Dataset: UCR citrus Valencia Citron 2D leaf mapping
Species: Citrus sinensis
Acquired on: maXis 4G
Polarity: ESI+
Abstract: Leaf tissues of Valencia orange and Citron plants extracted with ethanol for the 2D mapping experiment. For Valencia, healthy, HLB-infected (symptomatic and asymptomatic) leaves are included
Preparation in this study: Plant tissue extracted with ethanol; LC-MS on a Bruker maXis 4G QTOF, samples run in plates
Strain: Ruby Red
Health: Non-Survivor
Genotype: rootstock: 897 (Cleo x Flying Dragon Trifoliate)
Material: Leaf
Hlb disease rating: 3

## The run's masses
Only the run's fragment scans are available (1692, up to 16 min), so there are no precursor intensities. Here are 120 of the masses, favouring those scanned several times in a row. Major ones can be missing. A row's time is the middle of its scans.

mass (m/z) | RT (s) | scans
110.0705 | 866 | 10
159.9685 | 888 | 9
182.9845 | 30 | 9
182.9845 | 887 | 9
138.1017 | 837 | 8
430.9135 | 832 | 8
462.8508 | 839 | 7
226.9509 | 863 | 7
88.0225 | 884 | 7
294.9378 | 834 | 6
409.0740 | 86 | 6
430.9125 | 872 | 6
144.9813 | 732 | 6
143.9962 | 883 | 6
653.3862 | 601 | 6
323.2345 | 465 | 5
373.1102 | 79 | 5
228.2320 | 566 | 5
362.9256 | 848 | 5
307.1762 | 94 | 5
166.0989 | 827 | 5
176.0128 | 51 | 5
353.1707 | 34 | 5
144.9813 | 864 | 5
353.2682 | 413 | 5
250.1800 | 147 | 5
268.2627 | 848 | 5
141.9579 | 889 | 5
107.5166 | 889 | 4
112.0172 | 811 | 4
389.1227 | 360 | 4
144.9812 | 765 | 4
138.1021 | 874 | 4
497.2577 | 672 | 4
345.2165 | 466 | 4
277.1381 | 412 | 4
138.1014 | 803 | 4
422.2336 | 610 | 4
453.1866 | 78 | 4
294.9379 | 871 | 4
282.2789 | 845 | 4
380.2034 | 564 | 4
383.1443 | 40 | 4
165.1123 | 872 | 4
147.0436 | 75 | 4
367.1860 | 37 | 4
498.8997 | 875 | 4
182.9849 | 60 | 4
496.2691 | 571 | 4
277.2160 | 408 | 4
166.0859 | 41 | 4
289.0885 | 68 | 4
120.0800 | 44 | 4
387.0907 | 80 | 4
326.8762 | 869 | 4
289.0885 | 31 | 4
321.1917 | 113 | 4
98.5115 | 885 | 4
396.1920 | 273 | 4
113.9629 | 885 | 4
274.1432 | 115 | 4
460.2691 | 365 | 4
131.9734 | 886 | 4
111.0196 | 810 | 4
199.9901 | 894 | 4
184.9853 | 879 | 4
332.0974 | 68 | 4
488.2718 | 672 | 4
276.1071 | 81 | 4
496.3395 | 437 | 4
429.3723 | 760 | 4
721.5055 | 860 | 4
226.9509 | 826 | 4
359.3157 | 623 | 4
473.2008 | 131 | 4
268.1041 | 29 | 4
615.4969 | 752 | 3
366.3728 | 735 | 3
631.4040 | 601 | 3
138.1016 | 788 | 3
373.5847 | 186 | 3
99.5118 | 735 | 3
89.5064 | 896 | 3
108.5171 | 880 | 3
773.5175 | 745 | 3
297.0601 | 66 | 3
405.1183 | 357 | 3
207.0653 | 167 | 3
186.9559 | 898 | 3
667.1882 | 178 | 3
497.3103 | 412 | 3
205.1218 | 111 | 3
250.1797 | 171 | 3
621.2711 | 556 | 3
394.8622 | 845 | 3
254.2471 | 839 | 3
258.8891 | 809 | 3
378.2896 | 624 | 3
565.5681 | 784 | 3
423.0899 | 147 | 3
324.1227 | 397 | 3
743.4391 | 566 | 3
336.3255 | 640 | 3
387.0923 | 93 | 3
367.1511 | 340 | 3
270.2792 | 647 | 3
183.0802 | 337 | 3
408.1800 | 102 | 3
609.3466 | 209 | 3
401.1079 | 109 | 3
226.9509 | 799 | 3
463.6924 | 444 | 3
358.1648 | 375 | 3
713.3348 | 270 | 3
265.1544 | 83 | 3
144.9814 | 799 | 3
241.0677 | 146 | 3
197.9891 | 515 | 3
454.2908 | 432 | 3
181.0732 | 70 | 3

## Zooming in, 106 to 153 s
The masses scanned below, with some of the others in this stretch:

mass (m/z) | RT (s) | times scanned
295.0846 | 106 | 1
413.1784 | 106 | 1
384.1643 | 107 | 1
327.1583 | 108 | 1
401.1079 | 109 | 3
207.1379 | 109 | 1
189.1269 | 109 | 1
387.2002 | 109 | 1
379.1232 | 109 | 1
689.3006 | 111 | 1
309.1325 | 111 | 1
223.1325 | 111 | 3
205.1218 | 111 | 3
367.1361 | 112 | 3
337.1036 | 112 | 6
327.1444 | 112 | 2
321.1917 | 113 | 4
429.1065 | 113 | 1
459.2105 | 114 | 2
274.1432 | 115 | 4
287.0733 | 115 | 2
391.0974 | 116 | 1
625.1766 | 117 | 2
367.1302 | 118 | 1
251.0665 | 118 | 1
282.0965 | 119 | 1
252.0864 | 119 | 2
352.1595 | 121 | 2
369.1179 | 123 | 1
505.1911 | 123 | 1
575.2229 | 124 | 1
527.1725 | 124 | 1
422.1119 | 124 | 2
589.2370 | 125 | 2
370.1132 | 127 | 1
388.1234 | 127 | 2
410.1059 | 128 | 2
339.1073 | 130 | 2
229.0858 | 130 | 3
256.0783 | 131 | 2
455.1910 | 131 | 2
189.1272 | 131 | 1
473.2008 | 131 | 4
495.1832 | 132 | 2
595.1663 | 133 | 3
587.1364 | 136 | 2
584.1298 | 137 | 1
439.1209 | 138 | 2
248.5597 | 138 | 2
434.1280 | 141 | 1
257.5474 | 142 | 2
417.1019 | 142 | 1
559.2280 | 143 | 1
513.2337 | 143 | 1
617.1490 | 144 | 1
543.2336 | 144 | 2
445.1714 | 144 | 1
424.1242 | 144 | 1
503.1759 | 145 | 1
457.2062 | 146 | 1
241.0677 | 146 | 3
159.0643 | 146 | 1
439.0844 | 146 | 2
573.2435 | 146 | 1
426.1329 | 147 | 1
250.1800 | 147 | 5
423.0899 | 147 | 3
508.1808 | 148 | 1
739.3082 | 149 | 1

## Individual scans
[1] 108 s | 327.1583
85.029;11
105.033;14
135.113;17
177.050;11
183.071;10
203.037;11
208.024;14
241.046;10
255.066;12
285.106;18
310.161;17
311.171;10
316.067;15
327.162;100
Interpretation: Ion formula C20H23O4+; adduct and structure open. A better scan would help confirm this.

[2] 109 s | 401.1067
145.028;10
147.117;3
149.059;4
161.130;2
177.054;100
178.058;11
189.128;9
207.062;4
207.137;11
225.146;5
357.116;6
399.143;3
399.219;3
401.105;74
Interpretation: Ion C17H21O11+, likely [M+H]+ of C17H20O11; structure open.
Assigned peaks: 145.028: C9H5O2+; 149.059: C9H9O2+; 177.054: C10H9O3+; 189.128: C13H17O+; 207.137: C13H19O2+; 357.116: C16H21O9+ (loss of CO2); 401.105: C17H21O11+ precursor

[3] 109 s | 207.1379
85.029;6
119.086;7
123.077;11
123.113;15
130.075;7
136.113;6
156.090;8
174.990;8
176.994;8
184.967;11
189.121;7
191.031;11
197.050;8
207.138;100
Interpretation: Tentative composition C13H19O2+.

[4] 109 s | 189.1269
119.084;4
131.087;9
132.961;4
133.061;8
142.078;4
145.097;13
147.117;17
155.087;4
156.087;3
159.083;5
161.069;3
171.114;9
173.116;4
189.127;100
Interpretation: Ion C13H17O+, likely [M+H]+ of C13H16O; structure open.

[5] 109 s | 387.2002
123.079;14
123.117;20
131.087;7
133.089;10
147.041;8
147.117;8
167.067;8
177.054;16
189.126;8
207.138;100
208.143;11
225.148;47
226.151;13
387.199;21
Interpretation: Tentative composition C19H31O8+.
Possible structures for C19H30O8 [M+H]+ (probability): Macarangioside D, CC(C=CC1C(CO)=CC(=O)CC1(C)C)OC1OC(CO)C(O)C(O)C1O, p=0.14; CC(=O)C=CC12OC1(C)CC(OC1OC(CO)C(O)C(O)C1O)CC2(C)C, p=0.05; CC(=O)C=C(O)C1=C(C)CC(OC2OC(CO)C(O)C(O)C2O)CC1(C)C, p=0.04; not listed, p=0.77
Assigned peaks: 123.079: C8H11O+; 123.117: C9H15+; 147.117: C11H15+; 177.054: C10H9O3+; 189.126: C13H17O+; 207.138: C13H19O2+; 225.148: C13H21O3+; 387.199: C19H31O8+ precursor

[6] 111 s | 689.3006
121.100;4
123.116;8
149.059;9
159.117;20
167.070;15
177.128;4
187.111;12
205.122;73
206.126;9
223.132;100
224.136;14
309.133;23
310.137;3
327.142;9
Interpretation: Tentative composition C32H49O16+.
Assigned peaks: 123.116: C9H15+; 149.059: C9H9O2+; 159.117: C12H15+; 167.070: C9H11O3+; 177.128: C12H17O+; 187.111: C13H15O+; 205.122: C13H17O2+; 223.132: C13H19O3+; 309.133: C16H21O6+; 327.142: C16H23O7+

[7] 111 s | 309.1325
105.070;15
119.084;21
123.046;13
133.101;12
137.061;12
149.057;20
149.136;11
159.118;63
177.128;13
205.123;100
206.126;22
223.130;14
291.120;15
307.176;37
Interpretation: Tentative composition C16H21O6+. A better scan would help confirm this.
Assigned peaks: 105.070: C8H9+; 133.101: C10H13+; 159.118: C12H15+; 177.128: C12H17O+; 205.123: C13H17O2+; 291.120: C16H19O5+ (loss of H2O)

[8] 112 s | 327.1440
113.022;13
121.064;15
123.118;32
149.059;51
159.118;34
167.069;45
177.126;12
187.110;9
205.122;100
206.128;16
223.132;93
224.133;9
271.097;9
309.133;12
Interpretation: Tentative composition C16H23O7+.
Assigned peaks: 113.022: C5H5O3+; 121.064: C8H9O+; 123.118: C9H15+; 149.059: C9H9O2+; 159.118: C12H15+; 167.069: C9H11O3+; 177.126: C12H17O+; 187.110: C13H15O+; 205.122: C13H17O2+; 223.132: C13H19O3+; 309.133: C16H21O6+ (loss of H2O)

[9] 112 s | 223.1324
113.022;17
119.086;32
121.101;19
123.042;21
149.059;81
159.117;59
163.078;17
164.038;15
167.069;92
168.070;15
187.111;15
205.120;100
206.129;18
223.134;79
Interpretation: Ion formula C13H19O3+; adduct and structure open.
Possible structures for C13H18O3 [M+H]+ (probability): Heteroplexisolide E, CC(=O)CCC=C1CC(C=C(C)C)OC1=O, p=0.08; CC(=O)C=CC1=CC(=O)CC(C)(C)C1(C)O, p=0.04; not listed, p=0.88
Assigned peaks: 113.022: C5H5O3+; 119.086: C9H11+; 121.101: C9H13+; 149.059: C9H9O2+ (loss of C4H10O); 159.117: C12H15+ (loss of CH2O2 + H2O); 167.069: C9H11O3+ (loss of C4H8); 187.111: C13H15O+ (loss of 2 H2O); 223.134: C13H19O3+ precursor

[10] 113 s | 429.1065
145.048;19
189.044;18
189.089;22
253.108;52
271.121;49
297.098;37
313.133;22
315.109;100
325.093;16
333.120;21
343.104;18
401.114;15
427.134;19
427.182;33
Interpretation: Neutral losses: CO to 401.114, C3H2O3 to 343.104. Candidate ion formulas, none certain: C16H21N4O8S+, score 0.09.

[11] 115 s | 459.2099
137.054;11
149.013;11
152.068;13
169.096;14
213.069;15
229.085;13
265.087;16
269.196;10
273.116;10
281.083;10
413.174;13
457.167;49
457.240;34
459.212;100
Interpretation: Unassigned.

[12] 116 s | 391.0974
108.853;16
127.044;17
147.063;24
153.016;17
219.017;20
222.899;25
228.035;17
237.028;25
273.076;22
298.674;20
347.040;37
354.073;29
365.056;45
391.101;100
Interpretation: Tentative composition C17H20NaO9+. This ion alone may not settle the call. Much of the strong signal is not assigned to this ion.

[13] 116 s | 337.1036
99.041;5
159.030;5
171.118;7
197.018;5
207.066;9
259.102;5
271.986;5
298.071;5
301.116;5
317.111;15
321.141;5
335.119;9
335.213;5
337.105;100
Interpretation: Tentative composition C18H18NaO5+. A better scan would help confirm this.

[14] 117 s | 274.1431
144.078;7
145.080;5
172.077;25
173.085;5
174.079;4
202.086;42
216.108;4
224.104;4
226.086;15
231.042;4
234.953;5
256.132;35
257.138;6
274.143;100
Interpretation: Ion formula C16H20NO3+; adduct and structure open. A better scan would help confirm this.
Assigned peaks: 172.077: C11H10NO+; 202.086: C12H12NO2+ (loss of C4H8O); 226.086: C14H12NO2+; 256.132: C16H18NO2+ (loss of H2O); 274.143: C16H20NO3+ precursor

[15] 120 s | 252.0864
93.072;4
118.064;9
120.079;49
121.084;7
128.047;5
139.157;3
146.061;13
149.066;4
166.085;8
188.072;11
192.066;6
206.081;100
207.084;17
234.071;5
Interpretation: Likely n-carboxyacetyl-d-phenylalanine, O=C(O)CC(=O)NC(Cc1ccccc1)C(=O)O (C12H13NO5, [M+H]+). Likely class: Carboxylic acids and derivatives.
Possible structures for C12H13NO5 [M+H]+ (probability): n-carboxyacetyl-d-phenylalanine, O=C(O)CC(=O)NC(Cc1ccccc1)C(=O)O, p=0.72; not listed, p=0.28
Assigned peaks: 118.064: C8H8N+; 146.061: C9H8NO+; 166.085: C9H12NO2+ (loss of C3H2O3); 188.072: C11H10NO2+ (loss of CH2O2 + H2O); 192.066: C10H10NO3+ (loss of C2H4O2); 206.081: C11H12NO3+ (loss of CH2O2)

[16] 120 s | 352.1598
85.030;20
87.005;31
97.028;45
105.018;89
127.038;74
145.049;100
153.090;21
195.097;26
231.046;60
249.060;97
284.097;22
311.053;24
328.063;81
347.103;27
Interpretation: Ion formula C14H26NO9+; adduct and structure open.

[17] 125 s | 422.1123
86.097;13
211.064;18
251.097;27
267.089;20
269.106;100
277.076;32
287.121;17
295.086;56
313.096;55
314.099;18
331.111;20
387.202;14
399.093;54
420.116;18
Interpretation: Small ions: 86.097 C5H12N+. Candidate ion formulas, none certain: C16H24NO10S+, score 0.08.

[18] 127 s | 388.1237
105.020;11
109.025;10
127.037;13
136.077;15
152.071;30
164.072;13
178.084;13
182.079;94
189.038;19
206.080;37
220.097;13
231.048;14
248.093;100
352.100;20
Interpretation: Ion C16H22NO10+, likely [M+H]+ of C16H21NO10; structure open.
Assigned peaks: 127.037: C6H7O3+; 136.077: C8H10NO+; 152.071: C8H10NO2+; 164.072: C9H10NO2+; 189.038: C7H9O6+; 206.080: C11H12NO3+; 220.097: C12H14NO3+; 231.048: C9H11O7+; 248.093: C13H14NO4+; 352.100: C16H18NO8+ (loss of 2 H2O)

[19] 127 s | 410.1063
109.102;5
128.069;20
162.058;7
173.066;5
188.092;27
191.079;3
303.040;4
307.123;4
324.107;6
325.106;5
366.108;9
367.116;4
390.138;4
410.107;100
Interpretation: Elutes with scan 18, and the two masses fit one molecule, C16H21NO10, as [M+H]+ there and [M+Na]+ here. From this scan alone: Ion C18H20NO10+, likely [M+H]+ of C18H19NO10; structure open. A better scan would help confirm this.
Assigned peaks: 109.102: C8H13+; 128.069: C6H10NO2+; 188.092: C8H14NO4+; 324.107: C15H18NO7+ (loss of C3H2O3); 410.107: C18H20NO10+ precursor

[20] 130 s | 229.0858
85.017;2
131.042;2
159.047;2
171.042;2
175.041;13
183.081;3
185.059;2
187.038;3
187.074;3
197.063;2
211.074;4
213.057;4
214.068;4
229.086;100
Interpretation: Ion formula C14H13O3+; adduct and structure open. Possibly formed in the source.

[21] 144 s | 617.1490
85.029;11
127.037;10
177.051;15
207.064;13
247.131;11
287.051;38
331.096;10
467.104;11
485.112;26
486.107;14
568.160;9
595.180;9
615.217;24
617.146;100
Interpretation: Tentatively Veronicastroside, CC1OC(OC2C(Oc3cc(O)c4c(=O)cc(-c5ccc(O)c(O)c5)oc4c3)OC(CO)C(O)C2O)C(O)C(O)C1O or a related isomer (C27H30O15, [M+Na]+).
Possible structures for C27H30O15 [M+Na]+ (probability): Veronicastroside, CC1OC(OC2C(Oc3cc(O)c4c(=O)cc(-c5ccc(O)c(O)c5)oc4c3)OC(CO)C(O)C2O)C(O)C(O)C1O, p=0.13; CC1OC(Oc2cc(O)c3c(=O)c(O)c(-c4ccc(O)cc4)oc3c2)C(O)C(OC2OC(CO)C(O)C(O)C2O)C1O, p=0.03; not listed, p=0.84
Assigned peaks: 85.029: C4H5O2+; 127.037: C4H8NaO3+; 177.051: C8H10NaO3+; 617.146: C27H30NaO15+ precursor

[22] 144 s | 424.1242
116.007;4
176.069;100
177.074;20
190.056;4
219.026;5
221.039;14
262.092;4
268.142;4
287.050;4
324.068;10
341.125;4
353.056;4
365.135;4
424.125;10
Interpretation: Ion C19H22NO10+, likely [M+H]+ of C19H21NO10; structure open. A better scan would help confirm this.
Possible structures for C19H21NO10 [M+H]+ (probability): Cn1c(=O)cc(OC2OC(COC(=O)CC(=O)O)C(O)C(O)C2O)c2ccccc21 (in silico), p=0.10; not listed, p=0.90
Assigned peaks: 176.069: C10H10NO2+; 424.125: C19H22NO10+ precursor

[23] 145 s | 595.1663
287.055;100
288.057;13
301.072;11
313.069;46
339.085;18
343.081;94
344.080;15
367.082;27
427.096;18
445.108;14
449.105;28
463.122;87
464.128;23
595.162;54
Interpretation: Ion formula C27H31O15+; adduct and structure open. A better scan would help confirm this.
Assigned peaks: 287.055: C15H11O6+; 301.072: C16H13O6+; 313.069: C17H13O6+; 339.085: C19H15O6+; 343.081: C18H15O7+; 367.082: C20H15O7+; 449.105: C21H21O11+; 463.122: C22H23O11+; 595.162: C27H31O15+ precursor

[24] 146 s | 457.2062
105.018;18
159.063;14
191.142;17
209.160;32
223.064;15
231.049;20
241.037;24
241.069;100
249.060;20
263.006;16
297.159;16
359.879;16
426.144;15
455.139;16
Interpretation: Tentative composition C22H33O10+. A better scan would help confirm this.

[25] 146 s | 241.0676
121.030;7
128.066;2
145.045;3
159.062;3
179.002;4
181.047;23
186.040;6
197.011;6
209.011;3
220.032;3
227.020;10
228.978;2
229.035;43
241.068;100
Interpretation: Ion formula C9H14NaO6+; adduct and structure open.

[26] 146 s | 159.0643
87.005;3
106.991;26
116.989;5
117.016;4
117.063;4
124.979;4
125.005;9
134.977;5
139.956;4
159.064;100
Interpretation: Tentative composition C7H11O4+. A better scan would help confirm this.

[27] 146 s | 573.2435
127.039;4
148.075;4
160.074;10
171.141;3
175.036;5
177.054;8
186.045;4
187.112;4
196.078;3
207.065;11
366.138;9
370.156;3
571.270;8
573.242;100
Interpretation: Tentative composition C29H37N2O10+. A better scan would help confirm this.
Assigned peaks: 127.039: C6H7O3+; 148.075: C9H10NO+; 160.074: C10H10NO+; 175.036: C5H7N2O5+; 177.054: C10H9O3+; 187.112: C13H15O+; 207.065: C11H11O4+; 366.138: C14H24NO10+; 573.242: C29H37N2O10+ precursor

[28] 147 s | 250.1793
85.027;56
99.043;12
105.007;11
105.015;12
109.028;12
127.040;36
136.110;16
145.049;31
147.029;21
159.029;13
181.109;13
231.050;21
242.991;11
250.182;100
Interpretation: No annotation.

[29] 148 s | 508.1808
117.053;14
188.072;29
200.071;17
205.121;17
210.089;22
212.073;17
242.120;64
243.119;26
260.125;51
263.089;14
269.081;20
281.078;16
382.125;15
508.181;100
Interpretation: Ion C24H30NO11+, likely [M+H]+ of C24H29NO11; structure open. A better scan would help confirm this.
Assigned peaks: 117.053: C5H9O3+; 188.072: C11H10NO2+; 200.071: C12H10NO2+; 205.121: C13H17O2+; 263.089: C14H15O5+; 269.081: C16H13O4+; 281.078: C17H13O4+; 508.181: C24H30NO11+ precursor

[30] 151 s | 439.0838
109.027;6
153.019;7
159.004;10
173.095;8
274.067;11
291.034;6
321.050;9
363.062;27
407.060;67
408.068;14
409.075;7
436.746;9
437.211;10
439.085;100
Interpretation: Ion C17H20NaO12+, likely [M+Na]+ of C17H20O12; structure open. A better scan would help confirm this.
Assigned peaks: 153.019: C7H5O4+; 159.004: C7H4NaO3+; 407.060: C16H16NaO11+ (loss of CH4O); 409.075: C16H18NaO11+ (loss of CH2O); 439.085: C17H20NaO12+ precursor

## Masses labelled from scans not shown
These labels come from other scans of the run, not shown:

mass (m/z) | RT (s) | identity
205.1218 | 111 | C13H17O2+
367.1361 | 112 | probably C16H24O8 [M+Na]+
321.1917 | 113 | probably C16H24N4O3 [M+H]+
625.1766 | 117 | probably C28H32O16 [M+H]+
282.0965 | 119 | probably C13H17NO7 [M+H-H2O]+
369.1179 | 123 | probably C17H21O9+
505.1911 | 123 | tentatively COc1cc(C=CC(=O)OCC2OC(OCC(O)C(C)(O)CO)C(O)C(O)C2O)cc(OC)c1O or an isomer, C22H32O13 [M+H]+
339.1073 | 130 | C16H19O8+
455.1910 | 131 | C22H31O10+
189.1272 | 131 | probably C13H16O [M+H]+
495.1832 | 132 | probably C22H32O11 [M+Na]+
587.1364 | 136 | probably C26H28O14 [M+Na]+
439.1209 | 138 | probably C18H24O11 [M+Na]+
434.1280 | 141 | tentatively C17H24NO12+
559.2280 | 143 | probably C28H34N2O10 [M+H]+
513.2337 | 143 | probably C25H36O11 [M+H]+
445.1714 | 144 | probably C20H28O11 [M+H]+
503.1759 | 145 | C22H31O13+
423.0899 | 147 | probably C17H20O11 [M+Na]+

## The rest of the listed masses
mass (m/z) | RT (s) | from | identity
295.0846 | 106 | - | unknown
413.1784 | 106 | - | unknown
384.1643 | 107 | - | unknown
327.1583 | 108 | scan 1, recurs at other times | probably C20H23O4+ (perhaps background, or a peak's tail)
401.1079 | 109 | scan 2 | probably C17H20O11 [M+H]+
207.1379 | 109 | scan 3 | tentatively C13H19O2+
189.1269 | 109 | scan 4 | probably C13H16O [M+H]+
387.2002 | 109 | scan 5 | tentatively C19H31O8+
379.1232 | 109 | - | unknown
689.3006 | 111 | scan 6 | tentatively C32H49O16+
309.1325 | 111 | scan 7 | tentatively C16H21O6+
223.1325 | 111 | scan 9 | C13H19O3+
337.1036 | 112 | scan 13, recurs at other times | tentatively C18H18NaO5+ (perhaps background, or a peak's tail)
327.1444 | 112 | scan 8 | tentatively C16H23O7+
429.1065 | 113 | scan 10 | unknown
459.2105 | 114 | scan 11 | unknown
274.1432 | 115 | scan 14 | probably C16H20NO3+
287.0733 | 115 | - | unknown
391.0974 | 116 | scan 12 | tentatively C17H20NaO9+ (the spectrum may be mixed)
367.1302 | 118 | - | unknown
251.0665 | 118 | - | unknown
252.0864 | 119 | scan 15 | likely n-carboxyacetyl-d-phenylalanine, C12H13NO5 [M+H]+
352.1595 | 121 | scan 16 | probably C14H26NO9+
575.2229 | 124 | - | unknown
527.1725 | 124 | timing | probably [M+Na]+ of the molecule that gives 505.1911 (C22H32O13)
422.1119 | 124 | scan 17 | unknown
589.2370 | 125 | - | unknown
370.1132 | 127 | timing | probably [M+H-H2O]+ of the molecule that gives 388.1234 (C16H21NO10)
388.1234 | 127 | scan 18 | probably C16H21NO10 [M+H]+
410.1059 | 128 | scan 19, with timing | probably C18H19NO10 [M+H]+, though it may just be [M+Na]+ of the molecule that gives 388.1234 (C16H21NO10)
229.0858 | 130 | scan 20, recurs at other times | probably C14H13O3+ (perhaps background, or a peak's tail)
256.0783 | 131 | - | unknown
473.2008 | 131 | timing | probably [M+H]+ of the molecule that gives 495.1832 (C22H32O11)
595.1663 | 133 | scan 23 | probably C27H31O15+
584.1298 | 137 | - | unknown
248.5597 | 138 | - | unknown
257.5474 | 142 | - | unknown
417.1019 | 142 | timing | probably [M+H]+ of the molecule that gives 439.0844 (C17H20O12)
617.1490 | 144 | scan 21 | tentatively Veronicastroside or an isomer, C27H30O15 [M+Na]+
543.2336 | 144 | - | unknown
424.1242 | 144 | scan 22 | probably C19H21NO10 [M+H]+
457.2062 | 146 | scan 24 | tentatively C22H33O10+
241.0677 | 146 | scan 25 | probably C9H14NaO6+
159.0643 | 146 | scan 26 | tentatively C7H11O4+
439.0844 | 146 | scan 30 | probably C17H20O12 [M+Na]+
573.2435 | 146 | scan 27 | tentatively C29H37N2O10+
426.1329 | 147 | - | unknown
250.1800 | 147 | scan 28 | unknown
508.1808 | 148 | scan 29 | probably C24H29NO11 [M+H]+
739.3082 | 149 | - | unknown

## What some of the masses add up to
- At 123 s, 2 masses probably come from one molecule, tentatively COc1cc(C=CC(=O)OCC2OC(OCC(O)C(C)(O)CO)C(O)C(O)C2O)cc(OC)c1O or an isomer (C22H32O13): 505.1911 [M+H]+ and 527.1725 [M+Na]+.
- At 127 s, 2 masses probably come from one molecule, C16H21NO10: 388.1234 [M+H]+ and 370.1132 [M+H-H2O]+.
- At 132 s, 2 masses probably come from one molecule, C22H32O11: 495.1832 [M+Na]+ and 473.2008 [M+H]+.
- At 146 s, 2 masses probably come from one molecule, C17H20O12: 439.0844 [M+Na]+ and 417.1019 [M+H]+.